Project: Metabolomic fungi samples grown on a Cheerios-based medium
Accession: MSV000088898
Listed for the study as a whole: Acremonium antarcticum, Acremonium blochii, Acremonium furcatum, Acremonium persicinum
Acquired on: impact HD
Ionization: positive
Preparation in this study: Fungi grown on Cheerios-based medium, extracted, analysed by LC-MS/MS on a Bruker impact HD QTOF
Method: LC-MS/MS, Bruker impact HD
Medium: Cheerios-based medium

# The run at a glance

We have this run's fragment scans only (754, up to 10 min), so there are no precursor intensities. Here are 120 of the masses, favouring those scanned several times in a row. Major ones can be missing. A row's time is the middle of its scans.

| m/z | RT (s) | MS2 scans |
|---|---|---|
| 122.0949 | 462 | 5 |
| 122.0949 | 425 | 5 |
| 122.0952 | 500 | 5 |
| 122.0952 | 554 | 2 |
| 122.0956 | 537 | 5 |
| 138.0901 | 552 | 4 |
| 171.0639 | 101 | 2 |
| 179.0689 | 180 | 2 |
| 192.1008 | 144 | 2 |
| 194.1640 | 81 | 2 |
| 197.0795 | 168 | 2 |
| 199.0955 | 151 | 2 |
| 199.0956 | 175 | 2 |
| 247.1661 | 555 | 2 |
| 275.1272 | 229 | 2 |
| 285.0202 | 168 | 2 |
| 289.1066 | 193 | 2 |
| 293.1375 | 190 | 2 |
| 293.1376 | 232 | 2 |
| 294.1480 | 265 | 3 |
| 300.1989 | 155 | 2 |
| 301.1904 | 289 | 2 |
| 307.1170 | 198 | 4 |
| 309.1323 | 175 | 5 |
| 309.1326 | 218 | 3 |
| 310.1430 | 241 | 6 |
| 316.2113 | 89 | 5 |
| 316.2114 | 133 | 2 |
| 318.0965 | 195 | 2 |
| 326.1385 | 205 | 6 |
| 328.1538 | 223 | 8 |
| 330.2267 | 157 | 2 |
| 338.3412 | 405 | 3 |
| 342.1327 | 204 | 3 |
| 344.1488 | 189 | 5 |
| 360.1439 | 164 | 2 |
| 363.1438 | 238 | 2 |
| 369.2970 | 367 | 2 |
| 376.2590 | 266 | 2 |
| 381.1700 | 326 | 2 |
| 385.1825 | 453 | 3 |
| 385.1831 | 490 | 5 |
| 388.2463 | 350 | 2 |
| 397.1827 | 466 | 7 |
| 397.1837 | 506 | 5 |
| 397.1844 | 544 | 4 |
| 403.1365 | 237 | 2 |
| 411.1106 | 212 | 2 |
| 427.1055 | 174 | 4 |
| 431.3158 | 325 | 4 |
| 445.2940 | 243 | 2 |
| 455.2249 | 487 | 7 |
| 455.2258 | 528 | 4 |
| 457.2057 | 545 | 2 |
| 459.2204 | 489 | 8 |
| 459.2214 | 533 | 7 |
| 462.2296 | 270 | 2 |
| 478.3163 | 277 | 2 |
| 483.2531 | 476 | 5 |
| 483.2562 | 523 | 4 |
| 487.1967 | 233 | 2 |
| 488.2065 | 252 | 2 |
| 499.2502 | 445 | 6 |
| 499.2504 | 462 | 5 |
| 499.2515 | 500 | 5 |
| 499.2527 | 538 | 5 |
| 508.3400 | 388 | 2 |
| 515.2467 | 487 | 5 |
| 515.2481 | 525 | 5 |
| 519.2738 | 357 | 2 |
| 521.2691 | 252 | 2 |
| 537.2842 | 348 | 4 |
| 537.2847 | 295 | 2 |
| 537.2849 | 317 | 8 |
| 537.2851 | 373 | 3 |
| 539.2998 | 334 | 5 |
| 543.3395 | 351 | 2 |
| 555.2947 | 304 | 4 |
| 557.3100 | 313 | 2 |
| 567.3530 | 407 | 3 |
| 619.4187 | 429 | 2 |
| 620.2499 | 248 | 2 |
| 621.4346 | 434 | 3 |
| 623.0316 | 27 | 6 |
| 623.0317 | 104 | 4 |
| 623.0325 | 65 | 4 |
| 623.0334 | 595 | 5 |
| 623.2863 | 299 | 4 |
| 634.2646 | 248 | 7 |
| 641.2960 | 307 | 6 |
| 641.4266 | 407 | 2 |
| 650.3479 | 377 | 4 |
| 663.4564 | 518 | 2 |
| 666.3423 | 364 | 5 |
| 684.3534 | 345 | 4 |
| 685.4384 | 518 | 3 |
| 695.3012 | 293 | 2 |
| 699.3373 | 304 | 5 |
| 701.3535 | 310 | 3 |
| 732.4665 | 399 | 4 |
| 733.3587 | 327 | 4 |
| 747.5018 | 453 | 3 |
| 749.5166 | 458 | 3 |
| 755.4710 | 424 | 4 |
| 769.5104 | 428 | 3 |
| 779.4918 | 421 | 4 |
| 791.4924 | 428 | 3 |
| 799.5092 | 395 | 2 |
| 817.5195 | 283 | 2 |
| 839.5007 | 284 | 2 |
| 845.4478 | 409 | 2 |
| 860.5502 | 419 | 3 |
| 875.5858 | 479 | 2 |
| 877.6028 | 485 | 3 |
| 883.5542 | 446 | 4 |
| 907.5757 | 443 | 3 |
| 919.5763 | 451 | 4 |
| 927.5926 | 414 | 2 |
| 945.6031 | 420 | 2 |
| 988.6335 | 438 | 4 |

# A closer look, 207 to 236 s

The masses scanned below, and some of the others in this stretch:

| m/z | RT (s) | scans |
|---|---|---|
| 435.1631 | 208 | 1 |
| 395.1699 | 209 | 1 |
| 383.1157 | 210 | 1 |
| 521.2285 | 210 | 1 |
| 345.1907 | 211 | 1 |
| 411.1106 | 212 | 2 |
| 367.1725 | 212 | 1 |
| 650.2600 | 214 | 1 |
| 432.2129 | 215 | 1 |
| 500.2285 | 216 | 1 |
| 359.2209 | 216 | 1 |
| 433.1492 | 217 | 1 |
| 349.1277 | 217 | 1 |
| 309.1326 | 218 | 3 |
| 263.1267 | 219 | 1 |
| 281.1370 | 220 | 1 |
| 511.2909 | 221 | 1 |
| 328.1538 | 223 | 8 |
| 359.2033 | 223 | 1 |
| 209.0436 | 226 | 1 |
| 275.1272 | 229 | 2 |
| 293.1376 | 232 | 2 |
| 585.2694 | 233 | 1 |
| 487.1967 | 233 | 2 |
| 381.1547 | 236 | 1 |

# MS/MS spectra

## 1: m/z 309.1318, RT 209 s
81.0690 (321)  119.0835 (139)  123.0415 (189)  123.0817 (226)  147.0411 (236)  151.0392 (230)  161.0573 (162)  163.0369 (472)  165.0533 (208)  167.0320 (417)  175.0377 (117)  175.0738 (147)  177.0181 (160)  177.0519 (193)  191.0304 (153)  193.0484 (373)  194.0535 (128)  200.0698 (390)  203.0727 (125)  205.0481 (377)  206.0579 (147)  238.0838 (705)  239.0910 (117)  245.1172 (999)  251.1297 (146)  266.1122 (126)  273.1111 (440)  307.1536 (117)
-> Best ion formula, uncertain: C16H21O6+.

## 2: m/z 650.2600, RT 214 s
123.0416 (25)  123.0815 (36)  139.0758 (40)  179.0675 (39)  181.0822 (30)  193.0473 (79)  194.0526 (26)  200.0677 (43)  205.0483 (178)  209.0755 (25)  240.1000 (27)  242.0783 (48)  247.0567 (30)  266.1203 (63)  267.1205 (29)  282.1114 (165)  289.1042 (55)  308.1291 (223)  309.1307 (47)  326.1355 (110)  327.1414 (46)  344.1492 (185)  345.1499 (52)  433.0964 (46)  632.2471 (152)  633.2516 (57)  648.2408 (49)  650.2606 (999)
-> Mass differences fit H2O to 632.2471. Candidate ion formulas, none certain: C33H40ClF3N3O5+, score 0.86. Top candidate: [M+H]+ of C33H39ClF3N3O5. Assuming C33H40ClF3N3O5+: fragment formulas: 632.2471 C33H38ClF3N3O4+, 289.1042 C16H17O5+, 267.1205 C14H19O5+, 266.1203 C11H19ClF2N3+, 193.0473 C10H9O4+, 181.0822 C8H12F3O+, 139.0758 C5H12FO3+, 123.0815 C5H12FO2+. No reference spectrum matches.

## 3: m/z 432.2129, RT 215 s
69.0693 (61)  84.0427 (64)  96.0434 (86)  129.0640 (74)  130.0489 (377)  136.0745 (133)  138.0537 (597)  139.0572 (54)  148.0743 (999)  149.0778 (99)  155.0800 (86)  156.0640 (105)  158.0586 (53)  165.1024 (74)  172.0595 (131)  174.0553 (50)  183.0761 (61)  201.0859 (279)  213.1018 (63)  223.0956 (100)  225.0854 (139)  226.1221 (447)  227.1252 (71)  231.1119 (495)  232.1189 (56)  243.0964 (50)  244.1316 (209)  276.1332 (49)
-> [M+H]+ of C22H29N3O6; best candidate, uncertain: Citrinamide A, C=CC(C)(C)C(=O)Nc1ccccc1C(=O)CCNC(=O)CCC(NC(C)=O)C(=O)O. (p = 0.64). Likely class: Carboxylic acids and derivatives.
Peak assignments:
- 69.0693: C5H9+
- 96.0434: C5H6NO+
- 129.0640: C5H9N2O2+
- 130.0489: C5H8NO3+
- 136.0745: C8H10NO+
- 138.0537: C7H8NO2+
- 148.0743: C9H10NO+
- 155.0800: C7H11N2O2+
- 156.0640: C7H10NO3+
- 158.0586: C10H8NO+
- 172.0595: C7H10NO4+
- 201.0859: C8H13N2O4+
- 223.0956: C12H15O4+
- 225.0854: C10H13N2O4+
- 226.1221: C15H16NO+
- 231.1119: C13H15N2O2+
- 243.0964: C10H15N2O5+
- 244.1316: C15H18NO2+
Chance of each structure for C22H29N3O6 [M+H]+:
- Citrinamide A, C=CC(C)(C)C(=O)Nc1ccccc1C(=O)CCNC(=O)CCC(NC(C)=O)C(=O)O, p=0.64
- something else, p=0.36

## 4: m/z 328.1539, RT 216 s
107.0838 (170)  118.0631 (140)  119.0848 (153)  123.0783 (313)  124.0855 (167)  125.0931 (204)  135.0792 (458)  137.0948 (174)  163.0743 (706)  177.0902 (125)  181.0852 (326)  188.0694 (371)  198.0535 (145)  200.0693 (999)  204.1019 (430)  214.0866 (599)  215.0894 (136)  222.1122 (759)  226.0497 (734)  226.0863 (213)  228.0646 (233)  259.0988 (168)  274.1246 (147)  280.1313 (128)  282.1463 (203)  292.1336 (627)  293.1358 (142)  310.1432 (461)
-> Ion C19H22NO4+, likely [M+H]+ of C19H21NO4; structure open.

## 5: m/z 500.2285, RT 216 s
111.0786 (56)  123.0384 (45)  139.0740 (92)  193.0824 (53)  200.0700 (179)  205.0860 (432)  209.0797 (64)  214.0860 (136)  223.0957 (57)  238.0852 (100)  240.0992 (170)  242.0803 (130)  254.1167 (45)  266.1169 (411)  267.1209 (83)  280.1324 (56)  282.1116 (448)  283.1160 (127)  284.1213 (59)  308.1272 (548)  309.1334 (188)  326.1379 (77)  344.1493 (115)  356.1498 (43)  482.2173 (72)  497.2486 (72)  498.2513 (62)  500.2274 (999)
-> Formula: undetermined. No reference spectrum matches.

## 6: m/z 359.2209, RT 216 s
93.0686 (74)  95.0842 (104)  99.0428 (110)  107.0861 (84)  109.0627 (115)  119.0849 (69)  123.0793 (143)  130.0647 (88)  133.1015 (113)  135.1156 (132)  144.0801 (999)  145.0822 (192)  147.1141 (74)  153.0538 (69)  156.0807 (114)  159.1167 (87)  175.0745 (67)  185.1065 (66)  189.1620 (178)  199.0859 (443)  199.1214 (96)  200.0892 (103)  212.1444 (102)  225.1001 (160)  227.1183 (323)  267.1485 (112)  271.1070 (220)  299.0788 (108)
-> Best ion formula, uncertain: C22H31O4+. Possibly formed in the source. Much of the strong signal is not assigned to this ion.

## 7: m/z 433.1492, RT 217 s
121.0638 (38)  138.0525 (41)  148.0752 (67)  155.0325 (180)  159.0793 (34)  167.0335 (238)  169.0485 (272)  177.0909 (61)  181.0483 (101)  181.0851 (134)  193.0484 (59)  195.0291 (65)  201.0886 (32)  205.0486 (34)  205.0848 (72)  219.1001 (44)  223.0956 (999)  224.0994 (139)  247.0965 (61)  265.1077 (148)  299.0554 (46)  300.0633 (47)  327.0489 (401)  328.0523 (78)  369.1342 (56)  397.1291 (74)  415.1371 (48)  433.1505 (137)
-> Formula: undetermined. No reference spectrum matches.

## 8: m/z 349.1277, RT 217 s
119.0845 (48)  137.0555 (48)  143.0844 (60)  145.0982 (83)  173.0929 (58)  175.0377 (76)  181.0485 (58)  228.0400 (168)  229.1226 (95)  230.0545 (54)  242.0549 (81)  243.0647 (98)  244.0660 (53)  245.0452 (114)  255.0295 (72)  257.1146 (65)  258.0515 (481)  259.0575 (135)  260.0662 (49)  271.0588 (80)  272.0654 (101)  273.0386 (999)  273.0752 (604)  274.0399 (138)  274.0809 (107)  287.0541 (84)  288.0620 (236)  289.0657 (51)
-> Best ion formula, uncertain: C18H21O7+.

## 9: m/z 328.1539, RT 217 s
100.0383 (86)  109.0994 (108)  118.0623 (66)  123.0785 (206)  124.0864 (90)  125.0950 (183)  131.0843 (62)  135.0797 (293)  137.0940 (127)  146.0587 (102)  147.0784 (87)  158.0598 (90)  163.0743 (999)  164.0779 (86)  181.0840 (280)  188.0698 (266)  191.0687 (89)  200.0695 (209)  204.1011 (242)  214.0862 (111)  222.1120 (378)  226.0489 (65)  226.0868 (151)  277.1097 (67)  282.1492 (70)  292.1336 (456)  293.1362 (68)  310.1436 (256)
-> Ion C19H22NO4+, likely [M+H]+ of C19H21NO4; structure open. (p = 0.97).
Peak assignments:
- 100.0383: C4H6NO2+
- 109.0994: C8H13+
- 123.0785: C8H11O+
- 125.0950: C8H13O+
- 131.0843: C10H11+
- 135.0797: C9H11O+
- 137.0940: C9H13O+
- 146.0587: C9H8NO+
- 147.0784: C10H11O+
- 158.0598: C10H8NO+
- 163.0743: C10H11O2+
- 181.0840: C10H13O3+
- 188.0698: C11H10NO2+
- 191.0687: C11H11O3+
- 200.0695: C12H10NO2+
- 204.1011: C12H14NO2+
- 226.0489: C13H8NO3+
Chance of each structure for C19H21NO4 [M+H]+:
- Citridone C, CC1=C(C)C(=O)C(C)(C2=C(O)C(C(O)c3ccccc3)NC2=O)C1, p=0.26
- Citridone I, CC=C(C)C(O)C1(C)c2c(c(-c3ccccc3)c[nH]c2=O)OC1O, p=0.04
- Citridone H, CC=C(C)C1Oc2[nH]cc(-c3ccccc3)c(=O)c2C(O)C1(C)O, p=0.04
- something else, p=0.66

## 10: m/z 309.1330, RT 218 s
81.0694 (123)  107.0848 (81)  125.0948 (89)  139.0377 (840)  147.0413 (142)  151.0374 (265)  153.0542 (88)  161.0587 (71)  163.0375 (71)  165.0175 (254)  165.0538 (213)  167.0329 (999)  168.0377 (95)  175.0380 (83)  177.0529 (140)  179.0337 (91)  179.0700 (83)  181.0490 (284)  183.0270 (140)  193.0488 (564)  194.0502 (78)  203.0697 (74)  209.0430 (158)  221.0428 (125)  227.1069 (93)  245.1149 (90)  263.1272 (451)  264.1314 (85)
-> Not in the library, but it fragments like curvularin (CC1CCCCCC(=O)c2c(O)cc(O)cc2CC(=O)O1) offset by +15.9949 = +O. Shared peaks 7, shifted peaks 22. So [M+H]+ of C16H20O6. The scaffold is a hypothesis.
Peak assignments:
- 81.0694: C6H9+
- 107.0848: C8H11+
- 125.0948: C8H13O+
- 139.0377: C7H7O3+
- 151.0374: C8H7O3+
- 153.0542: C8H9O3+
- 161.0587: C10H9O2+
- 163.0375: C9H7O3+
- 165.0538: C9H9O3+
- 167.0329: C8H7O4+
- 177.0529: C10H9O3+
- 181.0490: C9H9O4+
- 183.0270: C8H7O5+
- 193.0488: C10H9O4+
- 203.0697: C12H11O3+
- 209.0430: C10H9O5+
- 221.0428: C11H9O5+ loss of C5H12O
- 245.1149: C15H17O3+ loss of CH2O2 + H2O

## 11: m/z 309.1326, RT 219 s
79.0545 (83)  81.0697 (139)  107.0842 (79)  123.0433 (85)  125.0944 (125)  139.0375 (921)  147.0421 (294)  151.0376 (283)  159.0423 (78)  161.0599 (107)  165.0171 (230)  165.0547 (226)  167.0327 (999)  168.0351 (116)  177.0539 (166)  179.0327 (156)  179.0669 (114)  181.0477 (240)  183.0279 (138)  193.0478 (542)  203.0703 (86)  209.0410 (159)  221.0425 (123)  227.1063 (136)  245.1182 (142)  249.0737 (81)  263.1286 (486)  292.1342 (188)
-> Level 3: related to the [M+H]+ ion of curvularin, CC1CCCCCC(=O)c2c(O)cc(O)cc2CC(=O)O1, with +O (+15.9949 Da). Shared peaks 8, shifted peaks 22. So [M+H]+ of C16H20O6. The link is tentative.
Peak assignments:
- 79.0545: C6H7+
- 81.0697: C6H9+
- 107.0842: C8H11+
- 125.0944: C8H13O+
- 139.0375: C7H7O3+
- 147.0421: C9H7O2+
- 151.0376: C8H7O3+
- 167.0327: C8H7O4+
- 177.0539: C10H9O3+
- 179.0327: C9H7O4+
- 181.0477: C9H9O4+
- 183.0279: C8H7O5+
- 193.0478: C10H9O4+
- 221.0425: C11H9O5+ loss of C5H12O

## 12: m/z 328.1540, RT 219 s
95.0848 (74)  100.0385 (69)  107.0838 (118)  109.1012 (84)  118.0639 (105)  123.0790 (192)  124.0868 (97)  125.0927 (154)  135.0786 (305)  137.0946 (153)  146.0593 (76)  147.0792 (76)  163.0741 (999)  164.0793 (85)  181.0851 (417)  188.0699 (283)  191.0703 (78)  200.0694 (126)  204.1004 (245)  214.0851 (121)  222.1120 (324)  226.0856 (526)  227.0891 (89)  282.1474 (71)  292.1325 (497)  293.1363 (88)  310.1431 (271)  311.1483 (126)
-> Ion C19H22NO4+, likely [M+H]+ of C19H21NO4; structure open. (p = 0.97).
Peak assignments:
- 95.0848: C7H11+
- 100.0385: C4H6NO2+
- 107.0838: C8H11+
- 109.1012: C8H13+
- 118.0639: C8H8N+
- 123.0790: C8H11O+
- 135.0786: C9H11O+
- 137.0946: C9H13O+
- 146.0593: C9H8NO+
- 147.0792: C10H11O+
- 163.0741: C10H11O2+
- 181.0851: C10H13O3+
- 188.0699: C11H10NO2+
- 200.0694: C12H10NO2+
- 204.1004: C12H14NO2+
- 214.0851: C13H12NO2+
- 226.0856: C14H12NO2+
- 282.1474: C18H20NO2+ loss of CH2O2
Chance of each structure for C19H21NO4 [M+H]+:
- Citridone C, CC1=C(C)C(=O)C(C)(C2=C(O)C(C(O)c3ccccc3)NC2=O)C1, p=0.26
- Citridone I, CC=C(C)C(O)C1(C)c2c(c(-c3ccccc3)c[nH]c2=O)OC1O, p=0.04
- Citridone H, CC=C(C)C1Oc2[nH]cc(-c3ccccc3)c(=O)c2C(O)C1(C)O, p=0.04
- something else, p=0.66

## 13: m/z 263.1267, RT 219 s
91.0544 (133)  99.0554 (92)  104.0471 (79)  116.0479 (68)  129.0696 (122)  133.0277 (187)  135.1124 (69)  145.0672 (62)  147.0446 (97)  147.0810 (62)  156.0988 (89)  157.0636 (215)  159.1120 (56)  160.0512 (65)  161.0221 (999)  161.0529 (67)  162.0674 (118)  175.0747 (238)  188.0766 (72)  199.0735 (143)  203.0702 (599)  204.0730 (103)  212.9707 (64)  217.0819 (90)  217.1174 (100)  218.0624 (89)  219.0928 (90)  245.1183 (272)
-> Ion C15H19O4+, likely [M+H]+ of C15H18O4; structure open. (p = 0.72).
Peak assignments:
- 91.0544: C7H7+
- 129.0696: C10H9+
- 133.0277: C8H5O2+
- 157.0636: C11H9O+
- 161.0221: C9H5O3+
- 175.0747: C11H11O2+ loss of C4H8O2
- 199.0735: C13H11O2+

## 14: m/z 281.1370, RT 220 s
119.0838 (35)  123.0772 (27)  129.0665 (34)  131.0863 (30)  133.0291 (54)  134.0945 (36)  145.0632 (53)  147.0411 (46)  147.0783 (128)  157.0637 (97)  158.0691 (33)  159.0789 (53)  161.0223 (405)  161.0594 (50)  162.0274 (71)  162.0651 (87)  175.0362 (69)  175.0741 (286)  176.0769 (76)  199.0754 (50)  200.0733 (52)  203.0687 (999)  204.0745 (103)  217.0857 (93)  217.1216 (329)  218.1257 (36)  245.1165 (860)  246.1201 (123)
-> [M+H]+ of C15H20O5; best candidate, uncertain: CC(C)C1CCC2=C(C(=O)OC2)C1C=C(CO)C(=O)O. (p = 0.51).
Peak assignments:
- 145.0632: C10H9O+
- 147.0783: C10H11O+
- 159.0789: C11H11O+
- 161.0594: C10H9O2+
- 175.0741: C11H11O2+
- 203.0687: C12H11O3+
- 217.1216: C14H17O2+ loss of CH2O2 + H2O
- 245.1165: C15H17O3+ loss of 2 H2O
Chance of each structure for C15H20O5 [M+H]+:
- CC(C)C1CCC2=C(C(=O)OC2)C1C=C(CO)C(=O)O, p=0.51
- something else, p=0.49

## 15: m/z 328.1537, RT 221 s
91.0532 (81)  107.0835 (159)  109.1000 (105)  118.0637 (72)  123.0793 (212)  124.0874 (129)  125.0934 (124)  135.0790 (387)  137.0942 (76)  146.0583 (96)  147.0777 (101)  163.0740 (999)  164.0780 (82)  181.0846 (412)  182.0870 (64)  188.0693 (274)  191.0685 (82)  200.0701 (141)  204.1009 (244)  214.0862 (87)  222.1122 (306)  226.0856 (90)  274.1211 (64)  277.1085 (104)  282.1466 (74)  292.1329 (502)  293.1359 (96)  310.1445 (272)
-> Ion C19H22NO4+, likely [M+H]+ of C19H21NO4; structure open. (p = 0.97).
Peak assignments:
- 91.0532: C7H7+
- 109.1000: C8H13+
- 118.0637: C8H8N+
- 123.0793: C8H11O+
- 135.0790: C9H11O+
- 137.0942: C9H13O+
- 146.0583: C9H8NO+
- 163.0740: C10H11O2+
- 181.0846: C10H13O3+
- 188.0693: C11H10NO2+
- 191.0685: C11H11O3+
- 200.0701: C12H10NO2+
- 204.1009: C12H14NO2+
- 226.0856: C14H12NO2+
- 274.1211: C19H16NO+ loss of 3 H2O
- 277.1085: C18H15NO2+•
- 282.1466: C18H20NO2+ loss of CH2O2
Chance of each structure for C19H21NO4 [M+H]+:
- Citridone C, CC1=C(C)C(=O)C(C)(C2=C(O)C(C(O)c3ccccc3)NC2=O)C1, p=0.26
- Citridone I, CC=C(C)C(O)C1(C)c2c(c(-c3ccccc3)c[nH]c2=O)OC1O, p=0.04
- Citridone H, CC=C(C)C1Oc2[nH]cc(-c3ccccc3)c(=O)c2C(O)C1(C)O, p=0.04
- something else, p=0.66

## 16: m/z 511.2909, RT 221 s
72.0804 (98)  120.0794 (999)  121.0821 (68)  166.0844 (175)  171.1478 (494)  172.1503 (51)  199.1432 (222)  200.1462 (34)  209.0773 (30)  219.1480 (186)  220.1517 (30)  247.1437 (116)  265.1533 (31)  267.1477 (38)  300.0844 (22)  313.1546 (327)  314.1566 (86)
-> Ion C28H39N4O5+, likely [M+H]+ of C28H38N4O5; structure open. (p = 0.97). Likely class: Polypeptides.
Peak assignments:
- 72.0804: C4H10N+
- 120.0794: C8H10N+
- 166.0844: C9H12NO2+
- 171.1478: C9H19N2O+
- 199.1432: C10H19N2O2+
- 219.1480: C13H19N2O+
Chance of each structure for C28H38N4O5 [M+H]+:
- CC(C)C(N)C(=O)NC(C(=O)NC(Cc1ccccc1)C(=O)NC(Cc1ccccc1)C(=O)O)C(C)C (in silico), p=0.20
- Bilaid A, CC(C)C(NC(=O)C(N)Cc1ccccc1)C(=O)NC(C(=O)NC(Cc1ccccc1)C(=O)O)C(C)C, p=0.03
- something else, p=0.77

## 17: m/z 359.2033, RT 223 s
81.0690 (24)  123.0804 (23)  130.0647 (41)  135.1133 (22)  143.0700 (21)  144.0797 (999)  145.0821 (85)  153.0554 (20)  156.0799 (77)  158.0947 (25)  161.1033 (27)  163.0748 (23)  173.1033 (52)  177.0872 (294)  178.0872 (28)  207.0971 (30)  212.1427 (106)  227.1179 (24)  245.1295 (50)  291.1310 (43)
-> Best ion formula, uncertain: C22H31O2S+. This scan alone may not settle the call. Much of the strong signal is not assigned to this ion.

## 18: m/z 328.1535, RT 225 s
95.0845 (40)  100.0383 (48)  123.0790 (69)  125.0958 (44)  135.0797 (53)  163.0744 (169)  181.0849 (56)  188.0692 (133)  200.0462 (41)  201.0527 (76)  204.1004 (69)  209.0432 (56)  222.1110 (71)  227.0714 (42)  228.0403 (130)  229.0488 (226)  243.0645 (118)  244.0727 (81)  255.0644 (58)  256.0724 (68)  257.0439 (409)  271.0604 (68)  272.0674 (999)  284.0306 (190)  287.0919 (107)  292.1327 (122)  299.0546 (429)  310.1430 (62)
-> Best ion formula, uncertain: C19H22NO4+. Much of the strong signal is not assigned to this ion.

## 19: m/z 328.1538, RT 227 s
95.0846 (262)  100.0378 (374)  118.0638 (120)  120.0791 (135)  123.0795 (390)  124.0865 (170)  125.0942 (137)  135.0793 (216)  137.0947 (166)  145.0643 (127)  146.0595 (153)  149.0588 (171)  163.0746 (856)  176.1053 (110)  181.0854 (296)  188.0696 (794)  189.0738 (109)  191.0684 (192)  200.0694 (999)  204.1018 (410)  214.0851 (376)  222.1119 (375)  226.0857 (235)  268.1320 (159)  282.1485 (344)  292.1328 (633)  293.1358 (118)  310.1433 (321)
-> Ion C19H22NO4+, likely [M+H]+ of C19H21NO4; structure open. (p = 0.96).
Peak assignments:
- 95.0846: C7H11+
- 100.0378: C4H6NO2+
- 118.0638: C8H8N+
- 120.0791: C8H10N+
- 123.0795: C8H11O+
- 125.0942: C8H13O+
- 135.0793: C9H11O+
- 137.0947: C9H13O+
- 145.0643: C10H9O+
- 146.0595: C9H8NO+
- 149.0588: C9H9O2+
- 163.0746: C10H11O2+
- 176.1053: C11H14NO+
- 181.0854: C10H13O3+
- 188.0696: C11H10NO2+
- 191.0684: C11H11O3+
- 200.0694: C12H10NO2+
- 214.0851: C13H12NO2+
- 222.1119: C12H16NO3+
- 226.0857: C14H12NO2+
- 268.1320: C17H18NO2+ loss of C2H4O2
Chance of each structure for C19H21NO4 [M+H]+:
- Citridone C, CC1=C(C)C(=O)C(C)(C2=C(O)C(C(O)c3ccccc3)NC2=O)C1, p=0.26
- Citridone I, CC=C(C)C(O)C1(C)c2c(c(-c3ccccc3)c[nH]c2=O)OC1O, p=0.04
- Citridone H, CC=C(C)C1Oc2[nH]cc(-c3ccccc3)c(=O)c2C(O)C1(C)O, p=0.04
- something else, p=0.66

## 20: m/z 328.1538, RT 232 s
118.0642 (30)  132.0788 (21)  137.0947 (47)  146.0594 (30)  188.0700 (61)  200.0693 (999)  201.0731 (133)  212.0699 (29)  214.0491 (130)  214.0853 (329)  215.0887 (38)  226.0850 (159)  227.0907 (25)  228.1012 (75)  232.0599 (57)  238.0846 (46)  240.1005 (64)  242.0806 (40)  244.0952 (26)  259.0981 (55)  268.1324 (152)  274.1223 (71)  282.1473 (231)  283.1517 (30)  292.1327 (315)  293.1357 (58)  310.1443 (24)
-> Ion C19H22NO4+, likely [M+H]+ of C19H21NO4; structure open. (p = 0.98).
Peak assignments:
- 137.0947: C9H13O+
- 188.0700: C11H10NO2+
- 200.0693: C12H10NO2+
- 214.0491: C12H8NO3+
- 214.0853: C13H12NO2+
- 226.0850: C14H12NO2+
- 228.1012: C14H14NO2+
- 232.0599: C12H10NO4+ loss of C7H12
- 238.0846: C15H12NO2+ loss of C4H10O2
- 240.1005: C15H14NO2+ loss of C4H8O2
- 268.1324: C17H18NO2+ loss of C2H4O2
- 282.1473: C18H20NO2+ loss of CH2O2
Chance of each structure for C19H21NO4 [M+H]+:
- CC(=CC1(C)c2c(O)ncc(-c3ccccc3)c2OC1O)C(C)O, p=0.15
- Citridone H, CC=C(C)C1Oc2[nH]cc(-c3ccccc3)c(=O)c2C(O)C1(C)O, p=0.09
- CC(=CCO)C1Oc2[nH]cc(-c3ccccc3)c(=O)c2C1(C)CO, p=0.06
- Citridone I, CC=C(C)C(O)C1(C)c2c(c(-c3ccccc3)c[nH]c2=O)OC1O, p=0.05
- something else, p=0.65

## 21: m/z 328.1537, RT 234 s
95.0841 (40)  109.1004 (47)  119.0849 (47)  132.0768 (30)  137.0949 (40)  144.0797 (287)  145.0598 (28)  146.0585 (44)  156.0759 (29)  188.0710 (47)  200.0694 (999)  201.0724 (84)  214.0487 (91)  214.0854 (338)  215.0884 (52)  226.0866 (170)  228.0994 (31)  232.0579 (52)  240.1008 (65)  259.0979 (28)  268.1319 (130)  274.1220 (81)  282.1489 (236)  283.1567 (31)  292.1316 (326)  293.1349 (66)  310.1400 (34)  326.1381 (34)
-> Ion C19H22NO4+, likely [M+H]+ of C19H21NO4; structure open. (p = 0.96). Likely class: Pyridines and derivatives.
Peak assignments:
- 95.0841: C7H11+
- 109.1004: C8H13+
- 119.0849: C9H11+
- 137.0949: C9H13O+
- 144.0797: C10H10N+
- 146.0585: C9H8NO+
- 200.0694: C12H10NO2+
- 214.0487: C12H8NO3+
- 214.0854: C13H12NO2+
- 232.0579: C12H10NO4+ loss of C7H12
- 240.1008: C15H14NO2+ loss of C4H8O2
- 268.1319: C17H18NO2+ loss of C2H4O2
- 274.1220: C19H16NO+ loss of 3 H2O
- 292.1316: C19H18NO2+ loss of 2 H2O
Chance of each structure for C19H21NO4 [M+H]+:
- CC(=CC1(C)c2c(O)ncc(-c3ccccc3)c2OC1O)C(C)O, p=0.15
- Citridone H, CC=C(C)C1Oc2[nH]cc(-c3ccccc3)c(=O)c2C(O)C1(C)O, p=0.09
- CC(=CCO)C1Oc2[nH]cc(-c3ccccc3)c(=O)c2C1(C)CO, p=0.06
- Citridone I, CC=C(C)C(O)C1(C)c2c(c(-c3ccccc3)c[nH]c2=O)OC1O, p=0.05
- something else, p=0.65

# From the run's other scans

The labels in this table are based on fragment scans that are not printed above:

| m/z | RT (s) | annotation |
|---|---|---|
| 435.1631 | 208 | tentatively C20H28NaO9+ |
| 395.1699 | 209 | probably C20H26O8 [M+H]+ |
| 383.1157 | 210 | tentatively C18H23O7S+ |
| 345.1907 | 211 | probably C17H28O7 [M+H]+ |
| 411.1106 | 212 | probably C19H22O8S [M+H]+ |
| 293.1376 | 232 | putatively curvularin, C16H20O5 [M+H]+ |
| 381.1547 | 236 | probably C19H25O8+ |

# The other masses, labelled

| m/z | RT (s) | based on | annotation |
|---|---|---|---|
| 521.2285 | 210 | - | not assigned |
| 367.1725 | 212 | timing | probably [M+Na]+ of the molecule that gives 345.1907 (C17H28O7) |
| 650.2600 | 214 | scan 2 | not assigned |
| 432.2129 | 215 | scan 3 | tentatively Citrinamide A, C22H29N3O6 [M+H]+ |
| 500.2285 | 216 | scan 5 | not assigned |
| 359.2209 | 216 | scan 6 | tentatively C22H31O4+ (the spectrum may be mixed) |
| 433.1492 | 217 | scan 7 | not assigned |
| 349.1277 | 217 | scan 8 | tentatively C18H21O7+ |
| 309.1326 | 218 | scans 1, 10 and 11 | probably C16H20O6 [M+H]+ |
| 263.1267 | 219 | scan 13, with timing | probably [M+H-H2O]+ of the molecule that gives 281.1370 (tentatively CC(C)C1CCC2=C(C(=O)OC2)C1C=C(CO)C(=O)O) |
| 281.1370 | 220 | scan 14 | tentatively CC(C)C1CCC2=C(C(=O)OC2)C1C=C(CO)C(=O)O, C15H20O5 [M+H]+ |
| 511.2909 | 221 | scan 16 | probably C28H38N4O5 [M+H]+ |
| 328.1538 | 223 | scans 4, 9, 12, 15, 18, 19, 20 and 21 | probably C19H21NO4 [M+H]+ |
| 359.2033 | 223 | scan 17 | tentatively C22H31O2S+ (the spectrum may be mixed) |
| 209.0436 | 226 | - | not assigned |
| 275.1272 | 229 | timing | probably [M+H-H2O]+ of the molecule that gives 293.1376 (putatively curvularin) |
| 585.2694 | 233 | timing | probably [2M+H]+ of the molecule that gives 293.1376 (putatively curvularin) |
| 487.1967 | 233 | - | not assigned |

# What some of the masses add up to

- At 211 s, 2 masses probably come from one molecule, C17H28O7: 345.1907 [M+H]+ and 367.1725 [M+Na]+.
- At 220 s, 2 masses probably come from one molecule, tentatively CC(C)C1CCC2=C(C(=O)OC2)C1C=C(CO)C(=O)O (C15H20O5): 281.1370 [M+H]+ and 263.1267 [M+H-H2O]+.
- At 232 s, 3 masses probably come from one molecule, putatively curvularin (C16H20O5): 293.1376 [M+H]+, 275.1272 [M+H-H2O]+ and 585.2694 [2M+H]+.